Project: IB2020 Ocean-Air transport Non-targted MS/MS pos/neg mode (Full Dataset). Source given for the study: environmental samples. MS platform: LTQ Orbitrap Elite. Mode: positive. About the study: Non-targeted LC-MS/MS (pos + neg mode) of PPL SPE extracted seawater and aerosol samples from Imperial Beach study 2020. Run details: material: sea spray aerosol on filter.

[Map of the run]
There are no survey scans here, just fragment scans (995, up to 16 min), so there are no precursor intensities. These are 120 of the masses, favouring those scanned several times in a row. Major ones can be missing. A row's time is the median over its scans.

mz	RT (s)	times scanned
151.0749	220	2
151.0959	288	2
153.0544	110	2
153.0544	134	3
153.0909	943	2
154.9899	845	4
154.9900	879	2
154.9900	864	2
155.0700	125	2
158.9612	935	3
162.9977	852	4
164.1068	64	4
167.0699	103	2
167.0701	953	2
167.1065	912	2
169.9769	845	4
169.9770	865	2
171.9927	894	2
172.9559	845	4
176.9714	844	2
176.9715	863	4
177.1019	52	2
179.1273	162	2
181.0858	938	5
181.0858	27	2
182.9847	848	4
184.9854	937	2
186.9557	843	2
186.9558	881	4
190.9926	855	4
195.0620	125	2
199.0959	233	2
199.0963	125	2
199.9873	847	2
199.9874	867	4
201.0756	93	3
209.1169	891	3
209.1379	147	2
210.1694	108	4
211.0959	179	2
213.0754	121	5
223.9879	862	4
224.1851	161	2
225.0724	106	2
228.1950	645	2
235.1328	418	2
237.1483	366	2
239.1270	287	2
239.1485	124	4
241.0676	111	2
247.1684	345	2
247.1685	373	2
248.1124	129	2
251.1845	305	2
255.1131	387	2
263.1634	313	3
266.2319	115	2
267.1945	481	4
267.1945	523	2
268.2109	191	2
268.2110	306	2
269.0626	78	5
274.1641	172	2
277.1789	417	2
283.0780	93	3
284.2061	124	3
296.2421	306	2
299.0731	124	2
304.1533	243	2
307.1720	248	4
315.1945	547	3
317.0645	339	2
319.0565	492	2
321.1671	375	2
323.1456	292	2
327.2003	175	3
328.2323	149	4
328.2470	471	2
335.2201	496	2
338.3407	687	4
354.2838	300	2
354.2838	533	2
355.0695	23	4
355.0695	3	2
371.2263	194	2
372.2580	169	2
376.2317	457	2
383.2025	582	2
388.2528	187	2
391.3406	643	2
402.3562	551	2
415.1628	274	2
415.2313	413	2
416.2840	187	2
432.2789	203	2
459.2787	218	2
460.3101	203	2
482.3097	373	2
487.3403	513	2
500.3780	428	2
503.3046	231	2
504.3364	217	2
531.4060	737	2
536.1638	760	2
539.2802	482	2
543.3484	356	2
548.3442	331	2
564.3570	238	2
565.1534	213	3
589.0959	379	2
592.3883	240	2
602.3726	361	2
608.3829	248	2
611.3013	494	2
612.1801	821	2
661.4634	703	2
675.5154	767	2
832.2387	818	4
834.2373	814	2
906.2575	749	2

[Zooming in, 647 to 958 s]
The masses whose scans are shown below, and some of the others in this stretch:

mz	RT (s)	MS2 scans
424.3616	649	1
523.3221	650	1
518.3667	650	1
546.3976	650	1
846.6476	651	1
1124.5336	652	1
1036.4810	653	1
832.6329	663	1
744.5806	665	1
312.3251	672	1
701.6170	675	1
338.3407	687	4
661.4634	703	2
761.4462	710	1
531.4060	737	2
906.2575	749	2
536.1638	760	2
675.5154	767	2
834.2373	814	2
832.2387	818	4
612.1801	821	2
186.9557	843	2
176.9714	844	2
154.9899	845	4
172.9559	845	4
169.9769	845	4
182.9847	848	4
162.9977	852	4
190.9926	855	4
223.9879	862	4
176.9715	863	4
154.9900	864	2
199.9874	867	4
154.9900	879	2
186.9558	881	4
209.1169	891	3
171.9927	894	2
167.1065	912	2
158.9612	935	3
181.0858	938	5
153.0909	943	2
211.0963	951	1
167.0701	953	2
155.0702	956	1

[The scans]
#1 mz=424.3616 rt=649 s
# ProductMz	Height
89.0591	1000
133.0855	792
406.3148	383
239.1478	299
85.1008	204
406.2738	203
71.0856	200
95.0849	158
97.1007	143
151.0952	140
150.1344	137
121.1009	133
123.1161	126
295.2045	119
[M+NH4]+ of C22H46O6; a weak lead is Laureth-5, CCCCCCCCCCCCOCCOCCOCCOCCOCCO or something close to it.
Peaks:
  m/z 71.0856 C5H11+
  m/z 85.1008 C6H13+
  m/z 95.0849 C7H11+
  m/z 97.1007 C7H13+
  m/z 121.1009 C9H13+
  m/z 123.1161 C9H15+
  m/z 151.0952 C6H15O4+
  m/z 239.1478 C10H23O6+
Possible structures for C22H46O6 [M+NH4]+ (probability):
  Laureth-5, CCCCCCCCCCCCOCCOCCOCCOCCOCCO 0.45
  CCCCCCCC(CCCC)OCCOCCOCCOCCOCCO 0.06
  CCCCCCCCCCCCC(O)COCCOCCOCCOCCO 0.05
  CCCCCCCCC(CC)COCCOCCOCCOCCOCCO 0.03
  other 0.41

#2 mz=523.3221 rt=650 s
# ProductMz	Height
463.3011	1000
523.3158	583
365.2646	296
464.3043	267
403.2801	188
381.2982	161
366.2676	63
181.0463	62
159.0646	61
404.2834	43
Losses from the precursor: C2H4O2 to 463.3011. Low-mass fragments fit 159.0646 C7H11O4+.

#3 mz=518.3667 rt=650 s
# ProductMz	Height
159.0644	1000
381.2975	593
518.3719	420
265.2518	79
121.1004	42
Ion C27H52NO8+, likely [M+NH4]+ of C27H48O8; structure open.
Peaks:
  m/z 121.1004 C9H13+
  m/z 159.0644 C7H11O4+
  m/z 265.2518 C18H33O+
  m/z 381.2975 C23H41O4+
  m/z 518.3719 C27H52NO8+ (precursor)
Possible structures for C27H48O8 [M+NH4]+ (probability):
  2,3-diacetyloxypropyl 12-acetyloxyoctadecanoate, CCCCCCC(CCCCCCCCCCC(=O)OCC(COC(C)=O)OC(C)=O)OC(C)=O 0.45
  1,3-diacetyloxypropan-2-yl 12-acetyloxyoctadecanoate, CCCCCCC(CCCCCCCCCCC(=O)OC(COC(C)=O)COC(C)=O)OC(C)=O 0.07
  CCCCCCCC(CCCCCCCCCC(=O)OCC(COC(C)=O)OC(C)=O)OC(C)=O 0.06
  2,3-diacetyloxypropyl 9-acetyloxyoctadecanoate, CCCCCCCCCC(CCCCCCCC(=O)OCC(COC(C)=O)OC(C)=O)OC(C)=O 0.04
  1,3-diacetyloxypropan-2-yl 10-acetyloxyoctadecanoate, CCCCCCCCC(CCCCCCCCC(=O)OC(COC(C)=O)COC(C)=O)OC(C)=O 0.03
  other 0.35

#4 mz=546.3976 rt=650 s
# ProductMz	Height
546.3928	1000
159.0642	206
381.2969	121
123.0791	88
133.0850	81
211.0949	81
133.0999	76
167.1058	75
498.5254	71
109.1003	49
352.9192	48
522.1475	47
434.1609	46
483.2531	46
Low-mass fragments fit 133.0850 C6H13O3+, 109.1003 C8H13+. Possible markers: 133.0850 (polyethylene glycol unit).

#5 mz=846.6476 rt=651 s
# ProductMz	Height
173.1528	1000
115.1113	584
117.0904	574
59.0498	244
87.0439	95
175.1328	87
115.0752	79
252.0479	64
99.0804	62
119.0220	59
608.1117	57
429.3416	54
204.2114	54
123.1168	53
Ion C43H92NO14+, likely [M+NH4]+ of C43H88O14; structure open.
Peaks:
  m/z 59.0498 C3H7O+
  m/z 87.0439 C4H7O2+
  m/z 99.0804 C6H11O+
  m/z 115.0752 C6H11O2+
  m/z 115.1113 C7H15O+
  m/z 117.0904 C6H13O2+
  m/z 123.1168 C9H15+
  m/z 173.1528 C10H21O2+
  m/z 175.1328 C9H19O3+
Possible structures for C43H88O14 [M+NH4]+ (probability):
  CCCCOCC(C)OCC(C)OCC(C)OCC(C)OCC(C)OCC(C)OCC(C)OCC(C)OCC(C)OCC(C)OCC(C)OCC(C)OCC(C)O (in silico) 0.17
  CCCCOC(C)COC(C)COC(C)COC(C)COC(C)COC(C)COC(C)COC(C)COC(C)COC(C)COC(C)COC(C)COC(C)CO 0.09
  other 0.74

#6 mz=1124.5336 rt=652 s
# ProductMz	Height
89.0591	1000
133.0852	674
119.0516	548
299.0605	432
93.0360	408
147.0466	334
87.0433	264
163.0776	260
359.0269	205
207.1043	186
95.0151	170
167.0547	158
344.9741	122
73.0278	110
Low-mass fragments fit 133.0852 C6H13O3+, 89.0591 C4H9O2+, 87.0433 C4H7O2+, 73.0278 C3H5O2+. Possible markers: 133.0852 (polyethylene glycol unit), 89.0591 (polyethylene glycol unit).

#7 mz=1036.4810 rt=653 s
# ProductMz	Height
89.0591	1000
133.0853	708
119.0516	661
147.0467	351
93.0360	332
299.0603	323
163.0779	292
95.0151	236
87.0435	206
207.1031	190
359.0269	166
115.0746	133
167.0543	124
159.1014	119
Low-mass fragments fit 159.1014 C8H15O3+, 133.0853 C6H13O3+, 115.0746 C6H11O2+, 89.0591 C4H9O2+, 87.0435 C4H7O2+. Possible markers: 133.0853 (polyethylene glycol unit), 89.0591 (polyethylene glycol unit).

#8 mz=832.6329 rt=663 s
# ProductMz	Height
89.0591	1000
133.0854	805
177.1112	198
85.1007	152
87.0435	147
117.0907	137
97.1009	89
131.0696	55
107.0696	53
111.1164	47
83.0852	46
Ion C42H90NO14+, likely [M+NH4]+ of C42H86O14; structure open. Likely class: Organooxygen compounds.
Peaks:
  m/z 83.0852 C6H11+
  m/z 85.1007 C6H13+
  m/z 87.0435 C4H7O2+
  m/z 89.0591 C4H9O2+
  m/z 97.1009 C7H13+
  m/z 107.0696 C4H11O3+
  m/z 111.1164 C8H15+
  m/z 117.0907 C6H13O2+
  m/z 131.0696 C6H11O3+
  m/z 133.0854 C6H13O3+
  m/z 177.1112 C8H17O4+

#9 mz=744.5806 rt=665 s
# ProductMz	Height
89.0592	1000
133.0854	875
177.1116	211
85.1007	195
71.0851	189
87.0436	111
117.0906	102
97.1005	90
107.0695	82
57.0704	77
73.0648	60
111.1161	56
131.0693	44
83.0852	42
Ion C38H82NO12+, likely [M+NH4]+ of C38H78O12; structure open.
Peaks:
  m/z 57.0704 C4H9+
  m/z 71.0851 C5H11+
  m/z 73.0648 C4H9O+
  m/z 83.0852 C6H11+
  m/z 85.1007 C6H13+
  m/z 87.0436 C4H7O2+
  m/z 89.0592 C4H9O2+
  m/z 97.1005 C7H13+
  m/z 107.0695 C4H11O3+
  m/z 111.1161 C8H15+
  m/z 117.0906 C6H13O2+
  m/z 131.0693 C6H11O3+
  m/z 133.0854 C6H13O3+
  m/z 177.1116 C8H17O4+
Possible structures for C38H78O12 [M+NH4]+ (probability):
  CCCCCCCCCCCCCCCCOCCOCCOCCOCCOCCOCCOCCOCCOCCOCCOCCO 0.44
  other 0.56

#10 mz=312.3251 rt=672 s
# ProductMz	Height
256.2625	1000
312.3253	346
Ion formula C20H42NO+; adduct and structure open.
Peaks:
  m/z 256.2625 C16H34NO+ (loss of C4H8)
  m/z 312.3253 C20H42NO+ (precursor)
Possible structures for C20H41NO [M+H]+ (probability):
  N-tert-butylhexadecanamide, CCCCCCCCCCCCCCCC(=O)NC(C)(C)C 0.13
  Palmitamide, N-isobutyl-, CCCCCCCCCCCCCCCC(=O)NCC(C)C 0.04
  N-butylhexadecanamide, CCCCCCCCCCCCCCCC(=O)NCCCC 0.03
  other 0.80

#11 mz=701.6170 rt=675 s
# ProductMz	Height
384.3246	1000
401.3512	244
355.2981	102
[M+H]+ of C44H80N2O4; a weak lead is CCCCCCC(O)CCCCCCCCCCC(=O)NCc1cccc(CNC(=O)CCCCCCCCCCC(O)CCCCCC)c1 or something close to it.
Peaks:
  m/z 355.2981 C25H39O+
  m/z 384.3246 C26H42NO+
  m/z 401.3512 C26H45N2O+

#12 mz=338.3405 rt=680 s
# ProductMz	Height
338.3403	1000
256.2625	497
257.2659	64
[M+H]+ of C22H43NO; probably N-cyclohexylhexadecanamide, CCCCCCCCCCCCCCCC(=O)NC1CCCCC1 or a near isomer.
Peaks:
  m/z 256.2625 C16H34NO+ (loss of C6H10)
  m/z 338.3403 C22H44NO+ (precursor)

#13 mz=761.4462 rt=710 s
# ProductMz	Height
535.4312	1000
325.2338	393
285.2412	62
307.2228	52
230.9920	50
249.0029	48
Tentatively the lipid SQDG 28:0 (C37H70O12S, [M+Na]+).
Peaks:
  m/z 285.2412 C17H33O3+
  m/z 307.2228 C17H32NaO3+
  m/z 325.2338 C17H34NaO4+
  m/z 535.4312 C31H60NaO5+

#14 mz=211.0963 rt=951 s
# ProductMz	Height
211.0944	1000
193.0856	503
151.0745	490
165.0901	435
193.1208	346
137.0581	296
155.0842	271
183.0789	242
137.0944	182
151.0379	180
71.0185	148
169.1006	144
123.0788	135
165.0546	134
Ion formula probably C11H15O4+.

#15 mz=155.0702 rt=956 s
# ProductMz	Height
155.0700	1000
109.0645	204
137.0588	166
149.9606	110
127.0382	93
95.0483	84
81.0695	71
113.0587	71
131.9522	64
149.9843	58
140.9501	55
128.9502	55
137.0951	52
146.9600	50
Ion C8H11O3+, likely [M+H]+ of C8H10O3; structure open.
Peaks:
  m/z 81.0695 C6H9+ (loss of C2H2O3)
  m/z 95.0483 C6H7O+ (loss of C2H4O2)
  m/z 109.0645 C7H9O+ (loss of CH2O2)
  m/z 113.0587 C6H9O2+ (loss of C2H2O)
  m/z 127.0382 C6H7O3+ (loss of C2H4)
  m/z 137.0588 C8H9O2+ (loss of H2O)
  m/z 155.0700 C8H11O3+ (precursor)

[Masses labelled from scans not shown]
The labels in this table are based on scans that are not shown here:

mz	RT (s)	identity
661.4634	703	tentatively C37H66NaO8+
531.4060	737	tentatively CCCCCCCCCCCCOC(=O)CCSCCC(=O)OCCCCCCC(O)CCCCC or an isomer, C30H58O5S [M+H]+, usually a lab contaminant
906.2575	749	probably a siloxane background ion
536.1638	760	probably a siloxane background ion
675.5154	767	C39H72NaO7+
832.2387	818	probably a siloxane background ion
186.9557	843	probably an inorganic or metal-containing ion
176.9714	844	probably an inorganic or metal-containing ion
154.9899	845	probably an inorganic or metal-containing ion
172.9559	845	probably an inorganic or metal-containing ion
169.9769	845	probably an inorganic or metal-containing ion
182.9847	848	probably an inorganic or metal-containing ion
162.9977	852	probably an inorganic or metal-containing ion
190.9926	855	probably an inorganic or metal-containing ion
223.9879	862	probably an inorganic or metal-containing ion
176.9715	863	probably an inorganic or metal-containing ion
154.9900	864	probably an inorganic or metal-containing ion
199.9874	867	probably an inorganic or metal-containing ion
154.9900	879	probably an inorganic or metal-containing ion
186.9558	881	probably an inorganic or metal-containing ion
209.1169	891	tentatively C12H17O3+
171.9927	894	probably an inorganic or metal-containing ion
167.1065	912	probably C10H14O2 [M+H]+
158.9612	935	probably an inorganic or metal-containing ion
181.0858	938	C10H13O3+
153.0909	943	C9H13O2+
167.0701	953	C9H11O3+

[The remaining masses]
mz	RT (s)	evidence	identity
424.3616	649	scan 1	tentatively Laureth-5 or an isomer, C22H46O6 [M+NH4]+, usually a lab contaminant
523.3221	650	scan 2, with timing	probably [M+Na]+ of the molecule that gives 518.3667 (C27H48O8)
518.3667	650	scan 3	probably C27H48O8 [M+NH4]+
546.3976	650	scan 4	no label
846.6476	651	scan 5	probably C43H88O14 [M+NH4]+
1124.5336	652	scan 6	no label
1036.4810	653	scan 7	no label
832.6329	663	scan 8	probably C42H86O14 [M+NH4]+
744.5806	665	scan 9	probably C38H78O12 [M+NH4]+
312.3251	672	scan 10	C20H42NO+
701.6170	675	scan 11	tentatively CCCCCCC(O)CCCCCCCCCCC(=O)NCc1cccc(CNC(=O)CCCCCCCCCCC(O)CCCCCC)c1 or an isomer, C44H80N2O4 [M+H]+, usually a lab contaminant
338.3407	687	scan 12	likely N-cyclohexylhexadecanamide or an isomer, C22H43NO [M+H]+, usually a lab contaminant
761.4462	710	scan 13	tentatively SQDG 28:0, C37H70O12S [M+Na]+
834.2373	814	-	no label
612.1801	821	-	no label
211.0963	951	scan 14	tentatively C11H15O4+
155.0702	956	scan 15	probably C8H10O3 [M+H]+

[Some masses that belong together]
- At 650 s, 2 masses probably come from one molecule, C27H48O8: 518.3667 [M+NH4]+ and 523.3221 [M+Na]+.